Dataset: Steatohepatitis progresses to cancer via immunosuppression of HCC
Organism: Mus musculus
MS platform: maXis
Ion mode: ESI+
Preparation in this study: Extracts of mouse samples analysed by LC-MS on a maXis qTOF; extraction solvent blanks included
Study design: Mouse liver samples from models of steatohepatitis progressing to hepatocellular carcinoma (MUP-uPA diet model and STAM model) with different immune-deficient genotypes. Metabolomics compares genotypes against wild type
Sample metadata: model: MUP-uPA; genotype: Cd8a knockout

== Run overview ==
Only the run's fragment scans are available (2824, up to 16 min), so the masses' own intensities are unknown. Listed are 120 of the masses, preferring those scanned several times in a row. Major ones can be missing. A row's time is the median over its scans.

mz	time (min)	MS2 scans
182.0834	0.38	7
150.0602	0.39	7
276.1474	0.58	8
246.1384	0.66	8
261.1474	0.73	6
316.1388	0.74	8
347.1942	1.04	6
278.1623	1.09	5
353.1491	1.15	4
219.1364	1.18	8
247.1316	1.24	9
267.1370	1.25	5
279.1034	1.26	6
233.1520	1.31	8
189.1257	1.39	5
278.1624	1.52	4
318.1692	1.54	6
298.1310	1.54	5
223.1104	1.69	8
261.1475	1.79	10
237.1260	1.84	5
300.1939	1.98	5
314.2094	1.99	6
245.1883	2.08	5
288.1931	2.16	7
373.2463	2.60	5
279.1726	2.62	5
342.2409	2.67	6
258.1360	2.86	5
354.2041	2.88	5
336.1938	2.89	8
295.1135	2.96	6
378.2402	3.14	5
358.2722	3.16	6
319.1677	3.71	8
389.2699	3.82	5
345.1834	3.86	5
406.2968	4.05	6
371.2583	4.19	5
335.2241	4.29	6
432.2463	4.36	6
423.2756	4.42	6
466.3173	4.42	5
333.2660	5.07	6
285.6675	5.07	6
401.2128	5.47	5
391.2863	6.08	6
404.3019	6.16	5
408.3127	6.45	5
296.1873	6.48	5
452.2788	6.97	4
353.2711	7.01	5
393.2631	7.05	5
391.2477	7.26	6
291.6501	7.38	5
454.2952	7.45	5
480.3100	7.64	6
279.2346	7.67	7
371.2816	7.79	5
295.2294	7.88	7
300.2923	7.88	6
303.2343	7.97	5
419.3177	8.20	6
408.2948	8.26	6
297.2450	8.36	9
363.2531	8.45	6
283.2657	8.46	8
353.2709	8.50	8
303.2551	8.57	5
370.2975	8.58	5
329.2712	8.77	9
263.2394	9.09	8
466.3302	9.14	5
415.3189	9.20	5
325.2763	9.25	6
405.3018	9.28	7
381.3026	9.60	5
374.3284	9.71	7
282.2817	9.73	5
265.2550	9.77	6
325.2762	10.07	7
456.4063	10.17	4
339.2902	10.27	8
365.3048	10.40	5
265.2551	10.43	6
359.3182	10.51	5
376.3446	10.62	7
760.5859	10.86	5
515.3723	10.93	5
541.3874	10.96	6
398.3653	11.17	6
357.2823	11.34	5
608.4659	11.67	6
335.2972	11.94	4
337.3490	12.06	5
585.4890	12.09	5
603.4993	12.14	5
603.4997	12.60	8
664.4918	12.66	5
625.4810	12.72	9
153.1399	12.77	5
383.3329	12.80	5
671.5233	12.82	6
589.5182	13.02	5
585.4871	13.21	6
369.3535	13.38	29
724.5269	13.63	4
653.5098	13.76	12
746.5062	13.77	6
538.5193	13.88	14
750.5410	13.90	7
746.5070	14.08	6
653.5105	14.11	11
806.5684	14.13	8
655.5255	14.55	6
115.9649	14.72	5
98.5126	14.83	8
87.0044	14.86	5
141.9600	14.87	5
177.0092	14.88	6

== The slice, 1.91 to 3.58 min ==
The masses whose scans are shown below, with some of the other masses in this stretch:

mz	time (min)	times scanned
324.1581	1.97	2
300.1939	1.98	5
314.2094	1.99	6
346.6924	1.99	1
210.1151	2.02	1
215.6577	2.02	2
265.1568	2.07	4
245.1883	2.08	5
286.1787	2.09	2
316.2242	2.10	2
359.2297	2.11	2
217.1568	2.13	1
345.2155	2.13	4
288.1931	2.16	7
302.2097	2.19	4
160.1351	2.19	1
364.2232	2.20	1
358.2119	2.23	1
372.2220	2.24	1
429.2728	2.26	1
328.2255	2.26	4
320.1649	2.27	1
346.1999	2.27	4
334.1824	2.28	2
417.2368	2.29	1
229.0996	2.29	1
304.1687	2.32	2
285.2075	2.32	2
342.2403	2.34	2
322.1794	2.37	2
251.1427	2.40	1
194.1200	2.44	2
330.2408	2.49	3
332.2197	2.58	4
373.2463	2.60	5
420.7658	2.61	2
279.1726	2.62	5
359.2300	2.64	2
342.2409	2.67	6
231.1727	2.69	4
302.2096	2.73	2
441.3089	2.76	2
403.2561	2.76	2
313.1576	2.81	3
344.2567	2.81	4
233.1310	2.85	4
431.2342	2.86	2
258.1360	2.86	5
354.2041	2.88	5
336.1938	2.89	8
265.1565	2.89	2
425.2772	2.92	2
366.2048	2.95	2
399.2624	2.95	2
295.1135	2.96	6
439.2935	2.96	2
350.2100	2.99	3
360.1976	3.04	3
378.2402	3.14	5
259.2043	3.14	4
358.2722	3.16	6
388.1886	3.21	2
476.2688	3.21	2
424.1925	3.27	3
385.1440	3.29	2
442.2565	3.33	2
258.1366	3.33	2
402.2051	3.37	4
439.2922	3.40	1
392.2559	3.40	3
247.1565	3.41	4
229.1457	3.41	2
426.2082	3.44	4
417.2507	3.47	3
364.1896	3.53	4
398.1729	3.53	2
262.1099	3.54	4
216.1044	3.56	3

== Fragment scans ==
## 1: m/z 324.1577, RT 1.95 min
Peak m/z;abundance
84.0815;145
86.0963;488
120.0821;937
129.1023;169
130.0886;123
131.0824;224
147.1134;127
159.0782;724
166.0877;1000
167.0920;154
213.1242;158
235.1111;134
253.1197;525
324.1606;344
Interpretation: [M+H]+ of C15H21N3O5; probably Ala-Ser-Phe, CC(N)C(=O)NC(CO)C(=O)NC(Cc1ccccc1)C(=O)O or a near isomer.
Peaks:
  324.1606 C15H22N3O5+ precursor
  253.1197 C12H17N2O4+ (loss of C3H5NO)
  235.1111 C12H15N2O3+ (loss of C3H7NO2)
  213.1242 C10H17N2O3+ (loss of C5H5NO2)
  166.0877 C9H12NO2+ (loss of C6H10N2O3)
  159.0782 C6H11N2O3+ (loss of C9H11NO2)
  147.1134 C6H15N2O2+ (loss of C9H7NO3)
  131.0824 C5H11N2O2+ (loss of C10H11NO3)
  130.0886 C6H12NO2+ (loss of C9H10N2O3)
  129.1023 C6H13N2O+ (loss of C9H9NO4)
  120.0821 C8H10N+
  86.0963 C5H12N+
  84.0815 C5H10N+

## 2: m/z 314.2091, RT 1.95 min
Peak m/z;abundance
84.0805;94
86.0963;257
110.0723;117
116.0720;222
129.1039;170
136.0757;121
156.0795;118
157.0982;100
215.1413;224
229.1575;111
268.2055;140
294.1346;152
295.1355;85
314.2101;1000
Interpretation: Ion formula probably C15H28N3O4+.
Peaks:
  314.2101 C15H28N3O4+ precursor
  268.2055 C14H26N3O2+ (loss of CH2O2)
  229.1575 C11H21N2O3+ (loss of C4H7NO)
  215.1413 C10H19N2O3+ (loss of C5H9NO)
  157.0982 C7H13N2O2+ (loss of C8H15NO2)
  136.0757 C8H10NO+ (loss of C7H18N2O3)
  129.1039 C6H13N2O+ (loss of C9H15NO3)
  116.0720 C5H10NO2+ (loss of C10H18N2O2)
  110.0723 C5H8N3+
  86.0963 C5H12N+
  84.0805 C5H10N+

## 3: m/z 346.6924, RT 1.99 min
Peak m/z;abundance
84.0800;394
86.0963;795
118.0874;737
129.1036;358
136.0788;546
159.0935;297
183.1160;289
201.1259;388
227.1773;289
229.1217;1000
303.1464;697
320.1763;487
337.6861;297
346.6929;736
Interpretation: Low-mass fragments fit 118.0874 C5H12NO2+, 86.0963 C5H12N+, 84.0800 C5H10N+. Commonly read as 86.0963 (leucine or isoleucine immonium), 84.0800 (lysine or pipecolate immonium), though other structures fit. Formula: undetermined. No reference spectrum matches.

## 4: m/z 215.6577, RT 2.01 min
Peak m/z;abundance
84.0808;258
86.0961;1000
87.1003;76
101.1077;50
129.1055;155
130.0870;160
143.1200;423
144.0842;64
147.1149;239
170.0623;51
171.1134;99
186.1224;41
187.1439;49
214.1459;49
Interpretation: Formula: undetermined. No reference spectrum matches.

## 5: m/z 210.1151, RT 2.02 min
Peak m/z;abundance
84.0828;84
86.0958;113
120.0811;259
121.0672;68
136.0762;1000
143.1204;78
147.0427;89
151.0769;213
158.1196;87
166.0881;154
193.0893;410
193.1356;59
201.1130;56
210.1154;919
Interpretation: [M+H]+ of C11H15NO3, probably Tyrosine ethyl ester, CCOC(=O)C(N)Cc1ccc(O)cc1. Class: Carboxylic acids and derivatives.
Structure candidates for C11H15NO3 [M+H]+, most likely first:
  Tyrosine ethyl ester, CCOC(=O)C(N)Cc1ccc(O)cc1, p=0.75
  something else, p=0.25
Peaks:
  210.1154 C11H16NO3+ precursor
  166.0881 C9H12NO2+ (loss of C2H4O)
  151.0769 C9H11O2+ (loss of C2H5NO)
  136.0762 C8H10NO+ tyrosine immonium
  121.0672 C8H9O+ (loss of C3H7NO2)
  120.0811 C8H10N+ phenylalanine immonium
  86.0958 C5H12N+ (loss of C6H4O3)
  84.0828 C5H10N+ (loss of C6H6O3)

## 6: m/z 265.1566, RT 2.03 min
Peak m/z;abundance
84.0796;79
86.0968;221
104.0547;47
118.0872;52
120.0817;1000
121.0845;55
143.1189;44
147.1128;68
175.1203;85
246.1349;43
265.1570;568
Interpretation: [M+H]+ of C14H20N2O3; probably Phenylalanylvaline, CC(C)C(NC(=O)C(N)Cc1ccccc1)C(=O)O or a near isomer. Class: Carboxylic acids and derivatives.
Peaks:
  265.1570 C14H21N2O3+ precursor
  147.1128 C6H15N2O2+ (loss of C8H6O)
  143.1189 C7H15N2O+ (loss of C7H6O2)
  120.0817 C8H10N+ (loss of C6H11NO3)
  118.0872 C5H12NO2+ (loss of C9H9NO)
  86.0968 C5H12N+ (loss of C9H9NO3)

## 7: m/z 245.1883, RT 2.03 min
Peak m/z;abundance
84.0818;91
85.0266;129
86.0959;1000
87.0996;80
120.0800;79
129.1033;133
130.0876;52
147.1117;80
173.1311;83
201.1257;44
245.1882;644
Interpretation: Tentatively Leucylleucine, CC(C)CC(N)C(=O)NC(CC(C)C)C(=O)O or a related isomer (C12H24N2O3, [M+H]+). Class: Carboxylic acids and derivatives.
Structure candidates for C12H24N2O3 [M+H]+, most likely first:
  Leucylleucine, CC(C)CC(N)C(=O)NC(CC(C)C)C(=O)O, p=0.11
  Isoleucylisoleucine, CCC(C)C(N)C(=O)NC(C(=O)O)C(C)CC, p=0.06
  H-Leu-Ile-OH, CCC(C)C(NC(=O)C(N)CC(C)C)C(=O)O, p=0.06
  H-Ile-Leu-OH, CCC(C)C(N)C(=O)NC(CC(C)C)C(=O)O, p=0.03
  something else, p=0.74
Peaks:
  245.1882 C12H25N2O3+ precursor
  201.1257 C9H17N2O3+ (loss of C3H8)
  173.1311 C8H17N2O2+ (loss of C4H8O)
  130.0876 C6H12NO2+ (loss of C6H13NO)
  129.1033 C6H13N2O+ (loss of C6H12O2)
  86.0959 C5H12N+ (loss of C7H13NO3)
  84.0818 C5H10N+ (loss of C7H15NO3)

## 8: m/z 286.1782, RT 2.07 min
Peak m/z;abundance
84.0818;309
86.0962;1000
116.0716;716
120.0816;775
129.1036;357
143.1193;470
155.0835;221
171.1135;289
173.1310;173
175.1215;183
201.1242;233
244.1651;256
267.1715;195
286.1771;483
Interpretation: C13H24N3O4+; most likely C13H23N3O4 as [M+H]+. No structure assigned.
Structure candidates for C13H23N3O4 [M+H]+, most likely first:
  CC(C)CC(N)C(=O)NCC(=O)N1CCCC1C(=O)O, p=0.32
  Gly-Leu-Pro, CC(C)CC(NC(=O)CN)C(=O)N1CCCC1C(=O)O, p=0.09
  Ile-Gly-Pro, CCC(C)C(N)C(=O)NCC(=O)N1CCCC1C(=O)O, p=0.08
  Gly-Ile-Pro, CCC(C)C(NC(=O)CN)C(=O)N1CCCC1C(=O)O, p=0.06
  something else, p=0.45
Peaks:
  286.1771 C13H24N3O4+ precursor
  244.1651 C11H22N3O3+ (loss of C2H2O)
  201.1242 C9H17N2O3+ (loss of C4H7NO)
  173.1310 C8H17N2O2+ (loss of C5H7NO2)
  171.1135 C8H15N2O2+ (loss of C5H9NO2)
  155.0835 C7H11N2O2+ (loss of C6H13NO2)
  143.1193 C7H15N2O+ (loss of C6H9NO3)
  129.1036 C6H13N2O+ (loss of C7H11NO3)
  120.0816 C8H10N+ (loss of C5H14N2O4)
  116.0716 C5H10NO2+ (loss of C8H14N2O2)
  86.0962 C5H12N+
  84.0818 C5H10N+

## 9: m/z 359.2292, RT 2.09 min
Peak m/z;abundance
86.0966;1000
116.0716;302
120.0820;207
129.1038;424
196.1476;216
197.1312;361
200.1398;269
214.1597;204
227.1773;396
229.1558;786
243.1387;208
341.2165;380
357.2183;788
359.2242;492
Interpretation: C16H31N4O5+; most likely C16H30N4O5 as [M+H]+. No structure assigned. A better scan would help confirm this.
Peaks:
  229.1558 C11H21N2O3+ (loss of C5H10N2O2)
  227.1773 C12H23N2O2+ (loss of C4H8N2O3)
  214.1597 C15H20N+
  200.1398 C9H18N3O2+ (loss of C7H13NO3)
  197.1312 C10H17N2O2+ (loss of C6H14N2O3)
  129.1038 C6H13N2O+
  120.0820 C8H10N+
  116.0716 C5H10NO2+
  86.0966 C5H12N+

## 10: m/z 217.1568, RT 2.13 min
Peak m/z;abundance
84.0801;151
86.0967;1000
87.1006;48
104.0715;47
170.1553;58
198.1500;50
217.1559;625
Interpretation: C10H21N2O3+; most likely C10H20N2O3 as [M+H]+. No structure assigned. A better scan would help confirm this.
Peaks:
  217.1559 C10H21N2O3+ precursor
  104.0715 C4H10NO2+ (loss of C6H11NO)
  86.0967 C5H12N+ (loss of C5H9NO3)
  84.0801 C5H10N+ (loss of C5H11NO3)

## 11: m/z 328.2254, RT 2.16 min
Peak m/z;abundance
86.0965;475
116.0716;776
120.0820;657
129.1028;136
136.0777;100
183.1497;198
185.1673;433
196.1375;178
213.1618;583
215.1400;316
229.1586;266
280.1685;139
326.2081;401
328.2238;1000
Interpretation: Tentatively Ile-Val-Pro, CCC(C)C(N)C(=O)NC(C(=O)N1CCCC1C(=O)O)C(C)C or a related isomer (C16H29N3O4, [M+H]+).
Structure candidates for C16H29N3O4 [M+H]+, most likely first:
  Leu-Val-Pro, CC(C)CC(N)C(=O)NC(C(=O)N1CCCC1C(=O)O)C(C)C, p=0.06
  Ile-Val-Pro, CCC(C)C(N)C(=O)NC(C(=O)N1CCCC1C(=O)O)C(C)C, p=0.06
  something else, p=0.88
Peaks:
  328.2238 C16H30N3O4+ precursor
  280.1685 C14H22N3O3+
  215.1400 C10H19N2O3+ (loss of C6H11NO)
  213.1618 C11H21N2O2+ (loss of C5H9NO2)
  185.1673 C10H21N2O+ (loss of C6H9NO3)
  183.1497 C10H19N2O+ (loss of C6H11NO3)
  136.0777 C8H10NO+ (loss of C8H20N2O3)
  129.1028 C6H13N2O+ (loss of C10H17NO3)
  120.0820 C8H10N+
  116.0716 C5H10NO2+
  86.0965 C5H12N+

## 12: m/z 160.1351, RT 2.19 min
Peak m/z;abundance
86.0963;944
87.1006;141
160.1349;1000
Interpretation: The ion is C8H18NO2+. A better scan would help confirm this.
Peaks:
  160.1349 C8H18NO2+ precursor
  86.0963 C5H12N+ (loss of C3H6O2)

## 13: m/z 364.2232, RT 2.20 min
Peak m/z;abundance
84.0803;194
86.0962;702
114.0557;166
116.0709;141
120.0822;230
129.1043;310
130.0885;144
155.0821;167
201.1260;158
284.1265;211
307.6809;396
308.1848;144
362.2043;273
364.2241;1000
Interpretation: Ion formula probably C19H30N3O4+. A better scan would help confirm this.
Peaks:
  364.2241 C19H30N3O4+ precursor
  201.1260 C9H17N2O3+ (loss of C10H13NO)
  155.0821 C7H11N2O2+
  130.0885 C6H12NO2+
  129.1043 C6H13N2O+
  120.0822 C8H10N+
  116.0709 C5H10NO2+
  114.0557 C5H8NO2+
  86.0962 C5H12N+
  84.0803 C5H10N+

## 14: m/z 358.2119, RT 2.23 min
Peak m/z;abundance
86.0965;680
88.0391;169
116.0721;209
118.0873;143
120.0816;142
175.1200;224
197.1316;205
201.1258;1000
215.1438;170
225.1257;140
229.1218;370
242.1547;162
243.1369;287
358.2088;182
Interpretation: Low-mass fragments fit 120.0816 C8H10N+, 118.0873 C5H12NO2+, 116.0721 C5H10NO2+, 88.0391 C3H6NO2+, 86.0965 C5H12N+. Commonly read as 86.0965 (leucine or isoleucine immonium), though other structures fit. Formula: undetermined. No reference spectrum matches.

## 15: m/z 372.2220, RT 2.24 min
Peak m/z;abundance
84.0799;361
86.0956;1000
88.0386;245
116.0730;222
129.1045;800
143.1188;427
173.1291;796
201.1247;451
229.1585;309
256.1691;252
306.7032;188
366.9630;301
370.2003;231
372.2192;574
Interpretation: Low-mass fragments fit 129.1045 C6H13N2O+, 116.0730 C5H10NO2+, 88.0386 C3H6NO2+, 86.0956 C5H12N+. Commonly read as 86.0956 (leucine or isoleucine immonium), though other structures fit. Formula: undetermined. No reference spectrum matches.

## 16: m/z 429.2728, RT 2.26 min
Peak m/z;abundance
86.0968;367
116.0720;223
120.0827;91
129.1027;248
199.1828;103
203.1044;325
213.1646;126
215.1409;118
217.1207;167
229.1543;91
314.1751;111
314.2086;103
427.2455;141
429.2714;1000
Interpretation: C20H37N4O6+; most likely C20H36N4O6 as [M+H]+. No structure assigned. A better scan would help confirm this.
Peaks:
  429.2714 C20H37N4O6+ precursor
  314.2086 C15H28N3O4+ (loss of C5H9NO2)
  229.1543 C11H21N2O3+
  217.1207 C9H17N2O4+
  215.1409 C10H19N2O3+
  213.1646 C16H21+
  203.1044 C8H15N2O4+
  199.1828 C11H23N2O+
  129.1027 C6H13N2O+
  120.0827 C8H10N+
  116.0720 C5H10NO2+
  86.0968 C5H12N+

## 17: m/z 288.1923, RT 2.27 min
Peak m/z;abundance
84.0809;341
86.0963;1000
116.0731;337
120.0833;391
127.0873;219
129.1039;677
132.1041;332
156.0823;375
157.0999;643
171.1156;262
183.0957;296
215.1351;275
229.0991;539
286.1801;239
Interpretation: C13H26N3O4+; most likely C13H25N3O4 as [M+H]+. No structure assigned.
Structure candidates for C13H25N3O4 [M+H]+, most likely first:
  Gly-Val-Ile, CCC(C)C(NC(=O)C(NC(=O)CN)C(C)C)C(=O)O, p=0.10
  Gly-Ile-Val, CCC(C)C(NC(=O)CN)C(=O)NC(C(=O)O)C(C)C, p=0.05
  something else, p=0.85
Peaks:
  171.1156 C8H15N2O2+ (loss of C5H11NO2)
  156.0823 C11H10N+
  132.1041 C6H14NO2+ (loss of C7H12N2O2)
  129.1039 C6H13N2O+ (loss of C7H13NO3)
  127.0873 C6H11N2O+ (loss of C7H15NO3)
  86.0963 C5H12N+
  84.0809 C5H10N+

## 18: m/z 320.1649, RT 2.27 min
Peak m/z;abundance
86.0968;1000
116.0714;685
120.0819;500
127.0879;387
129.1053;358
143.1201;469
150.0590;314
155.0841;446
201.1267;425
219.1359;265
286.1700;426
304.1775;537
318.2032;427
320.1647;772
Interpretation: Ion formula probably C16H22N3O4+. A better scan would help confirm this.
Structure candidates for C16H21N3O4 [M+H]+, most likely first:
  Gly-Phe-Pro, NCC(=O)NC(Cc1ccccc1)C(=O)N1CCCC1C(=O)O, p=0.05
  Gly-Pro-Phe, NCC(=O)N1CCCC1C(=O)NC(Cc1ccccc1)C(=O)O, p=0.05
  something else, p=0.90
Peaks:
  320.1647 C16H22N3O4+ precursor
  201.1267 C9H17N2O3+ (loss of C7H5NO)
  155.0841 C7H11N2O2+ (loss of C9H11NO2)
  143.1201 C7H15N2O+ (loss of C9H7NO3)
  127.0879 C6H11N2O+ (loss of C10H11NO3)
  120.0819 C8H10N+
  116.0714 C5H10NO2+
  86.0968 C5H12N+

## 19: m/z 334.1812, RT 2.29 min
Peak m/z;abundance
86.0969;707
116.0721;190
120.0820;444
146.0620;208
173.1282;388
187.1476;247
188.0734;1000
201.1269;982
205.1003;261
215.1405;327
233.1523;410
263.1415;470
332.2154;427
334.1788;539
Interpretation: C17H24N3O4+; most likely C17H23N3O4 as [M+H]+. No structure assigned. A better scan would help confirm this.
Peaks:
  334.1788 C17H24N3O4+ precursor
  263.1415 C14H19N2O3+ (loss of C3H5NO)
  215.1405 C10H19N2O3+ (loss of C7H5NO)
  205.1003 C11H13N2O2+ (loss of C6H11NO2)
  188.0734 C11H10NO2+ (loss of C6H14N2O2)
  173.1282 C8H17N2O2+ (loss of C9H7NO2)
  146.0620 C9H8NO+ (loss of C8H16N2O3)
  120.0820 C8H10N+
  116.0721 C5H10NO2+
  86.0969 C5H12N+

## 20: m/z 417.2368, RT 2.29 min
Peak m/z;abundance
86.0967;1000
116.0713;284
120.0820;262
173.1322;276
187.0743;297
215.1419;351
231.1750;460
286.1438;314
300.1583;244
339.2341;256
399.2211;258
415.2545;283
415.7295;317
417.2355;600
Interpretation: C18H33N4O7+; most likely C18H32N4O7 as [M+H]+. No structure assigned. A better scan would help confirm this.
Peaks:
  417.2355 C18H33N4O7+ precursor
  300.1583 C13H22N3O5+ (loss of C5H11NO2)
  231.1750 C16H23O+ (loss of C2H10N4O6)
  215.1419 C10H19N2O3+
  187.0743 C7H11N2O4+
  173.1322 C13H17+
  120.0820 C8H10N+
  116.0713 C5H10NO2+
  86.0967 C5H12N+

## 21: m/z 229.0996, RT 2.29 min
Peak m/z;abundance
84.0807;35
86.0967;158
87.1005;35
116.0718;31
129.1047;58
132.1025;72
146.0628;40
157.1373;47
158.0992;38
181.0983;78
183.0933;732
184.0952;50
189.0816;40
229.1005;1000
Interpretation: Tentatively CC1=NC(C(=O)O)Cc2c1[nH]c1ccccc21 (C13H12N2O2, [M+H]+). A better scan would help confirm this.
Structure candidates for C13H12N2O2 [M+H]+, most likely first:
  CC1=NC(C(=O)O)Cc2c1[nH]c1ccccc21, p=0.56
  something else, p=0.44
Peaks:
  229.1005 C13H13N2O2+ precursor
  183.0933 C12H11N2+ (loss of CH2O2)

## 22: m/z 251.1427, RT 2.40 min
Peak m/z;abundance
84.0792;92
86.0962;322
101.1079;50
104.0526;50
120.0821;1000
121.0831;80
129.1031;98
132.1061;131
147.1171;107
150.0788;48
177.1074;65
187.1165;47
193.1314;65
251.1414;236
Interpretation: Low-mass fragments fit 120.0821 C8H10N+, 86.0962 C5H12N+. Commonly read as 120.0821 (phenylalanine immonium), 86.0962 (leucine or isoleucine immonium), though other structures fit. Formula: undetermined. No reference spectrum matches.

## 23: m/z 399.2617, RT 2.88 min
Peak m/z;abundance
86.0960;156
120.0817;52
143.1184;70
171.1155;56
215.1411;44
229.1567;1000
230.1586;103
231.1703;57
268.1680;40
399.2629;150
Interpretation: C19H35N4O5+; most likely C19H34N4O5 as [M+H]+. No structure assigned. Class: Polypeptides.
Peaks:
  399.2629 C19H35N4O5+ precursor
  268.1680 C13H22N3O3+ (loss of C6H13NO2)
  231.1703 C11H23N2O3+ (loss of C8H12N2O2)
  229.1567 C11H21N2O3+ (loss of C8H14N2O2)
  215.1411 C10H19N2O3+ (loss of C9H16N2O2)
  171.1155 C8H15N2O2+
  143.1184 C7H15N2O+
  120.0817 C8H10N+
  86.0960 C5H12N+

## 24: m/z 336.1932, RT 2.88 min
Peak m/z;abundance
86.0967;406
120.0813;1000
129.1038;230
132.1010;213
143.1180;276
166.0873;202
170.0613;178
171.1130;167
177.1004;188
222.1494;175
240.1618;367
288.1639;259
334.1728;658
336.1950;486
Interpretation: C17H26N3O4+; most likely C17H25N3O4 as [M+H]+. No structure assigned.
Peaks:
  336.1950 C17H26N3O4+ precursor
  240.1618 C13H22NO3+ (loss of C4H4N2O)
  222.1494 C13H20NO2+ (loss of C4H6N2O2)
  171.1130 C8H15N2O2+ (loss of C9H11NO2)
  170.0613 C11H8NO+
  166.0873 C9H12NO2+ (loss of C8H14N2O2)
  143.1180 C7H15N2O+ (loss of C10H11NO3)
  129.1038 C6H13N2O+
  120.0813 C8H10N+
  86.0967 C5H12N+

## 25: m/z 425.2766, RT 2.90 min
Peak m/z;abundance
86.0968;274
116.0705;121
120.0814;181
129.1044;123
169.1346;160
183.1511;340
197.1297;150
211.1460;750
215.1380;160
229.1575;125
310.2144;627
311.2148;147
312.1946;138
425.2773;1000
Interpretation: C21H37N4O5+; most likely C21H36N4O5 as [M+H]+. No structure assigned.
Structure candidates for C21H36N4O5 [M+H]+, most likely first:
  CC(C)CC(N)C(=O)N1CCCC1C(=O)NC(C(=O)N1CCCC1C(=O)O)C(C)C (in silico), p=0.07
  CCC(C)C(N)C(=O)N1CCCC1C(=O)NC(C(=O)N1CCCC1C(=O)O)C(C)C (in silico), p=0.05
  something else, p=0.88
Peaks:
  425.2773 C21H37N4O5+ precursor
  312.1946 C15H26N3O4+ (loss of C6H11NO)
  310.2144 C16H28N3O3+ (loss of C5H9NO2)
  229.1575 C11H21N2O3+ (loss of C10H16N2O2)
  211.1460 C11H19N2O2+
  197.1297 C10H17N2O2+
  183.1511 C10H19N2O+
  169.1346 C9H17N2O+
  129.1044 C6H13N2O+
  120.0814 C8H10N+
  116.0705 C5H10NO2+
  86.0968 C5H12N+

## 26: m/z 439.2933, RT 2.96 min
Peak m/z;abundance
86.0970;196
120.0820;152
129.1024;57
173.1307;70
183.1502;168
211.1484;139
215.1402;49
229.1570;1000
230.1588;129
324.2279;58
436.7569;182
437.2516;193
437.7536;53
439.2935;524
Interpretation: C22H39N4O5+; most likely C22H38N4O5 as [M+H]+. No structure assigned.
Peaks:
  439.2935 C22H39N4O5+ precursor
  324.2279 C17H30N3O3+ (loss of C5H9NO2)
  229.1570 C11H21N2O3+
  215.1402 C10H19N2O3+
  211.1484 C16H19+
  183.1502 C10H19N2O+
  173.1307 C8H17N2O2+
  129.1024 C6H13N2O+
  120.0820 C8H10N+
  86.0970 C5H12N+

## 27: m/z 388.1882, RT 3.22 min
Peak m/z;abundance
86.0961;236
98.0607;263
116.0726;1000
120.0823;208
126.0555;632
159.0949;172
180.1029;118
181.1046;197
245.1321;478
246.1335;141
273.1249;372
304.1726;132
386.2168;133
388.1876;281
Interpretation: C20H26N3O5+; most likely C20H25N3O5 as [M+H]+. No structure assigned. Class: Carboxylic acids and derivatives.
Structure candidates for C20H25N3O5 [M+H]+, most likely first:
  O=CN1CCCC1C(=O)NC(Cc1ccccc1)C(=O)N1CCCC1C(=O)O (in silico), p=0.20
  something else, p=0.80
Peaks:
  388.1876 C20H26N3O5+ precursor
  273.1249 C15H17N2O3+ (loss of C5H9NO2)
  180.1029 C10H14NO2+
  126.0555 C6H8NO2+
  120.0823 C8H10N+
  116.0726 C5H10NO2+
  98.0607 C5H8NO+
  86.0961 C5H12N+

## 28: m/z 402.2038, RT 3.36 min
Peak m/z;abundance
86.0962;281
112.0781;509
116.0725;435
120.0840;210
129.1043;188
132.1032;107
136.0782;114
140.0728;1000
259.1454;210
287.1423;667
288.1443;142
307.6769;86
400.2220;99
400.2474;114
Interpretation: C21H28N3O5+; most likely C21H27N3O5 as [M+H]+. No structure assigned. Class: Polypeptides.
Structure candidates for C21H27N3O5 [M+H]+, most likely first:
  CC(=O)N1CCCC1C(=O)NC(Cc1ccccc1)C(=O)N1CCCC1C(=O)O (in silico), p=0.23
  something else, p=0.77
Peaks:
  287.1423 C16H19N2O3+ (loss of C5H9NO2)
  259.1454 C15H19N2O2+ (loss of C6H9NO3)
  140.0728 C7H10NO2+
  136.0782 C8H10NO+
  132.1032 C6H14NO2+
  129.1043 C6H13N2O+
  116.0725 C5H10NO2+
  86.0962 C5H12N+

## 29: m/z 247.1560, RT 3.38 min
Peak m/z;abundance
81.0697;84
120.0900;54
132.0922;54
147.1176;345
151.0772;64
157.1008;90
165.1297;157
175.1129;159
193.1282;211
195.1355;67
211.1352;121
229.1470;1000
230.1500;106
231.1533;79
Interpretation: C12H23O5+; most likely C12H22O5 as [M+H]+. No structure assigned.
Peaks:
  229.1470 C12H21O4+ (loss of H2O)
  211.1352 C12H19O3+ (loss of 2 H2O)
  175.1129 C12H15O+
  165.1297 C11H17O+
  151.0772 C9H11O2+
  147.1176 C11H15+
  81.0697 C6H9+ (loss of C6H14O5)

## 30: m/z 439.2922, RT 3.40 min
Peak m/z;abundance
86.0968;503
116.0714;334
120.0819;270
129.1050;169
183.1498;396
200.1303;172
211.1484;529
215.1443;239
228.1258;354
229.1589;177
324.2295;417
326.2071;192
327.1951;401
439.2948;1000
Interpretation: C22H39N4O5+; most likely C22H38N4O5 as [M+H]+. No structure assigned. Class: Polypeptides.
Structure candidates for C22H38N4O5 [M+H]+, most likely first:
  CCC(C)C(N)C(=O)N1CCCC1C(=O)NC(CC(C)C)C(=O)N1CCCC1C(=O)O (in silico), p=0.05
  CC(C)CC(N)C(=O)N1CCCC1C(=O)NC(CC(C)C)C(=O)N1CCCC1C(=O)O (in silico), p=0.04
  CCC(C)C(NC(=O)C1CCCN1C(=O)C(N)CC(C)C)C(=O)N1CCCC1C(=O)O (in silico), p=0.03
  something else, p=0.88
Peaks:
  439.2948 C22H39N4O5+ precursor
  326.2071 C16H28N3O4+ (loss of C6H11NO)
  324.2295 C17H30N3O3+ (loss of C5H9NO2)
  228.1258 C11H18NO4+
  215.1443 C15H19O+
  211.1484 C16H19+
  200.1303 C10H18NO3+
  183.1498 C10H19N2O+
  120.0819 C8H10N+
  116.0714 C5H10NO2+
  86.0968 C5H12N+

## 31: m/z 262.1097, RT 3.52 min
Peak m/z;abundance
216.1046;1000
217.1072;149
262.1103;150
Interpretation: C14H16NO4+; most likely C14H15NO4 as [M+H]+. No structure assigned.
Peaks:
  262.1103 C14H16NO4+ precursor
  216.1046 C13H14NO2+ (loss of CH2O2)

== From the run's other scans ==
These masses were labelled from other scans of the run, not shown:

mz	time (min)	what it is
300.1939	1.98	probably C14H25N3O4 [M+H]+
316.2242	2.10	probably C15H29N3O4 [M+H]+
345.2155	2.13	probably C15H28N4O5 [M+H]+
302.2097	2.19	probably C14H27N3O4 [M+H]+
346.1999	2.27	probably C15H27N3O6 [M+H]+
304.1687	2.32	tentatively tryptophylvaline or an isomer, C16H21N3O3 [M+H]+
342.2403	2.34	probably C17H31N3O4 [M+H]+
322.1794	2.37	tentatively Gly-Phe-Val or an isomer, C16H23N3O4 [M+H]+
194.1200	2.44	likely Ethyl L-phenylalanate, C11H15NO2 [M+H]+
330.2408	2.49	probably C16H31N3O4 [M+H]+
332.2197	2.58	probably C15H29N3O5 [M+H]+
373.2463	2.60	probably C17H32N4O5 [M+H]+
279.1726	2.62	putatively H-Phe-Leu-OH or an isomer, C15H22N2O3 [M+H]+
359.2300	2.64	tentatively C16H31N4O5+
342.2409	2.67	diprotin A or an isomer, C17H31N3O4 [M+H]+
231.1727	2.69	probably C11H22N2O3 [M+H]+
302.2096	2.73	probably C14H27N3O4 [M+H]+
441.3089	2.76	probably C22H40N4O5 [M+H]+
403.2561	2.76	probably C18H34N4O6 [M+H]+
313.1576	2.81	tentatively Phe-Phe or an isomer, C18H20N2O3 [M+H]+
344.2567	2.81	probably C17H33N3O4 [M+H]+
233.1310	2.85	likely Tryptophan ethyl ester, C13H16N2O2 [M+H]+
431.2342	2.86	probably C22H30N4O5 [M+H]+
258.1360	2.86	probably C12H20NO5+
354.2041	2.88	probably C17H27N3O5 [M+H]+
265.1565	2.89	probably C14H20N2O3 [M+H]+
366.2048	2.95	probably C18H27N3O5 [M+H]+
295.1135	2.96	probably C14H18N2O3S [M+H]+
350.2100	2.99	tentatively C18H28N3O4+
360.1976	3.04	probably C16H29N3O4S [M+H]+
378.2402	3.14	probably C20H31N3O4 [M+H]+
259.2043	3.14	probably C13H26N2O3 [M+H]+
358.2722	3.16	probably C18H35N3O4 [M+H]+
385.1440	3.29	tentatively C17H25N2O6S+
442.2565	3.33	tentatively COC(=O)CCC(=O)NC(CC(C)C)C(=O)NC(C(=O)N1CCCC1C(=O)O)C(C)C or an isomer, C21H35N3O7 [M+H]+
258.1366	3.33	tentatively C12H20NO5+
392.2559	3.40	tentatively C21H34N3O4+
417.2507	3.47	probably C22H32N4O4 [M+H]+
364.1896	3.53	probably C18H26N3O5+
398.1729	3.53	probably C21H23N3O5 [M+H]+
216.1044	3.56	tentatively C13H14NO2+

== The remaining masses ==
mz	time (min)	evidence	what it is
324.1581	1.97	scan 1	likely Ala-Ser-Phe or an isomer, C15H21N3O5 [M+H]+
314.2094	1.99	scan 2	tentatively C15H28N3O4+
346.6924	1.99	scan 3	unknown
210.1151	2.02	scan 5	likely Tyrosine ethyl ester, C11H15NO3 [M+H]+
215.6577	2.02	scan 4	unknown
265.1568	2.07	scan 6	likely Phenylalanylvaline or an isomer, C14H20N2O3 [M+H]+
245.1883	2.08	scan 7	tentatively Leucylleucine or an isomer, C12H24N2O3 [M+H]+
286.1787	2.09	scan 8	probably C13H23N3O4 [M+H]+
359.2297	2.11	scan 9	probably C16H30N4O5 [M+H]+
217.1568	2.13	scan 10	probably C10H20N2O3 [M+H]+
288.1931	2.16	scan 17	probably C13H25N3O4 [M+H]+
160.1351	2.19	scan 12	probably C8H18NO2+
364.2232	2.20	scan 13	tentatively C19H30N3O4+
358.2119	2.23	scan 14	unknown
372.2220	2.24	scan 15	unknown
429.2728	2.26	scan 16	probably C20H36N4O6 [M+H]+
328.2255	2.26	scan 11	tentatively Ile-Val-Pro or an isomer, C16H29N3O4 [M+H]+
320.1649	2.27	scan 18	tentatively C16H22N3O4+
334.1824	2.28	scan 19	probably C17H23N3O4 [M+H]+
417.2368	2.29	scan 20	probably C18H32N4O7 [M+H]+
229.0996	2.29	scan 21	tentatively CC1=NC(C(=O)O)Cc2c1[nH]c1ccccc21, C13H12N2O2 [M+H]+
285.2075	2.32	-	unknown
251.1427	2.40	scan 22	unknown
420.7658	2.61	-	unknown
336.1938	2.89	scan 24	probably C17H25N3O4 [M+H]+
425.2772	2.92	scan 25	probably C21H36N4O5 [M+H]+
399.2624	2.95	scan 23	probably C19H34N4O5 [M+H]+
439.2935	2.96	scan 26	probably C22H38N4O5 [M+H]+
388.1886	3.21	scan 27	probably C20H25N3O5 [M+H]+
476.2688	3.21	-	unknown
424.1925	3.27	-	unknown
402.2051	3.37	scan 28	probably C21H27N3O5 [M+H]+
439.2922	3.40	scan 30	probably C22H38N4O5 [M+H]+
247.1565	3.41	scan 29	probably C12H22O5 [M+H]+
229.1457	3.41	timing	probably [M+H-H2O]+ of the molecule that gives 247.1565 (C12H22O5)
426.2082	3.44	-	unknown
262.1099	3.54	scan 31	probably C14H15NO4 [M+H]+

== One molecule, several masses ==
- At 3.41 min, 2 masses probably come from one molecule, C12H22O5: 247.1565 [M+H]+ and 229.1457 [M+H-H2O]+.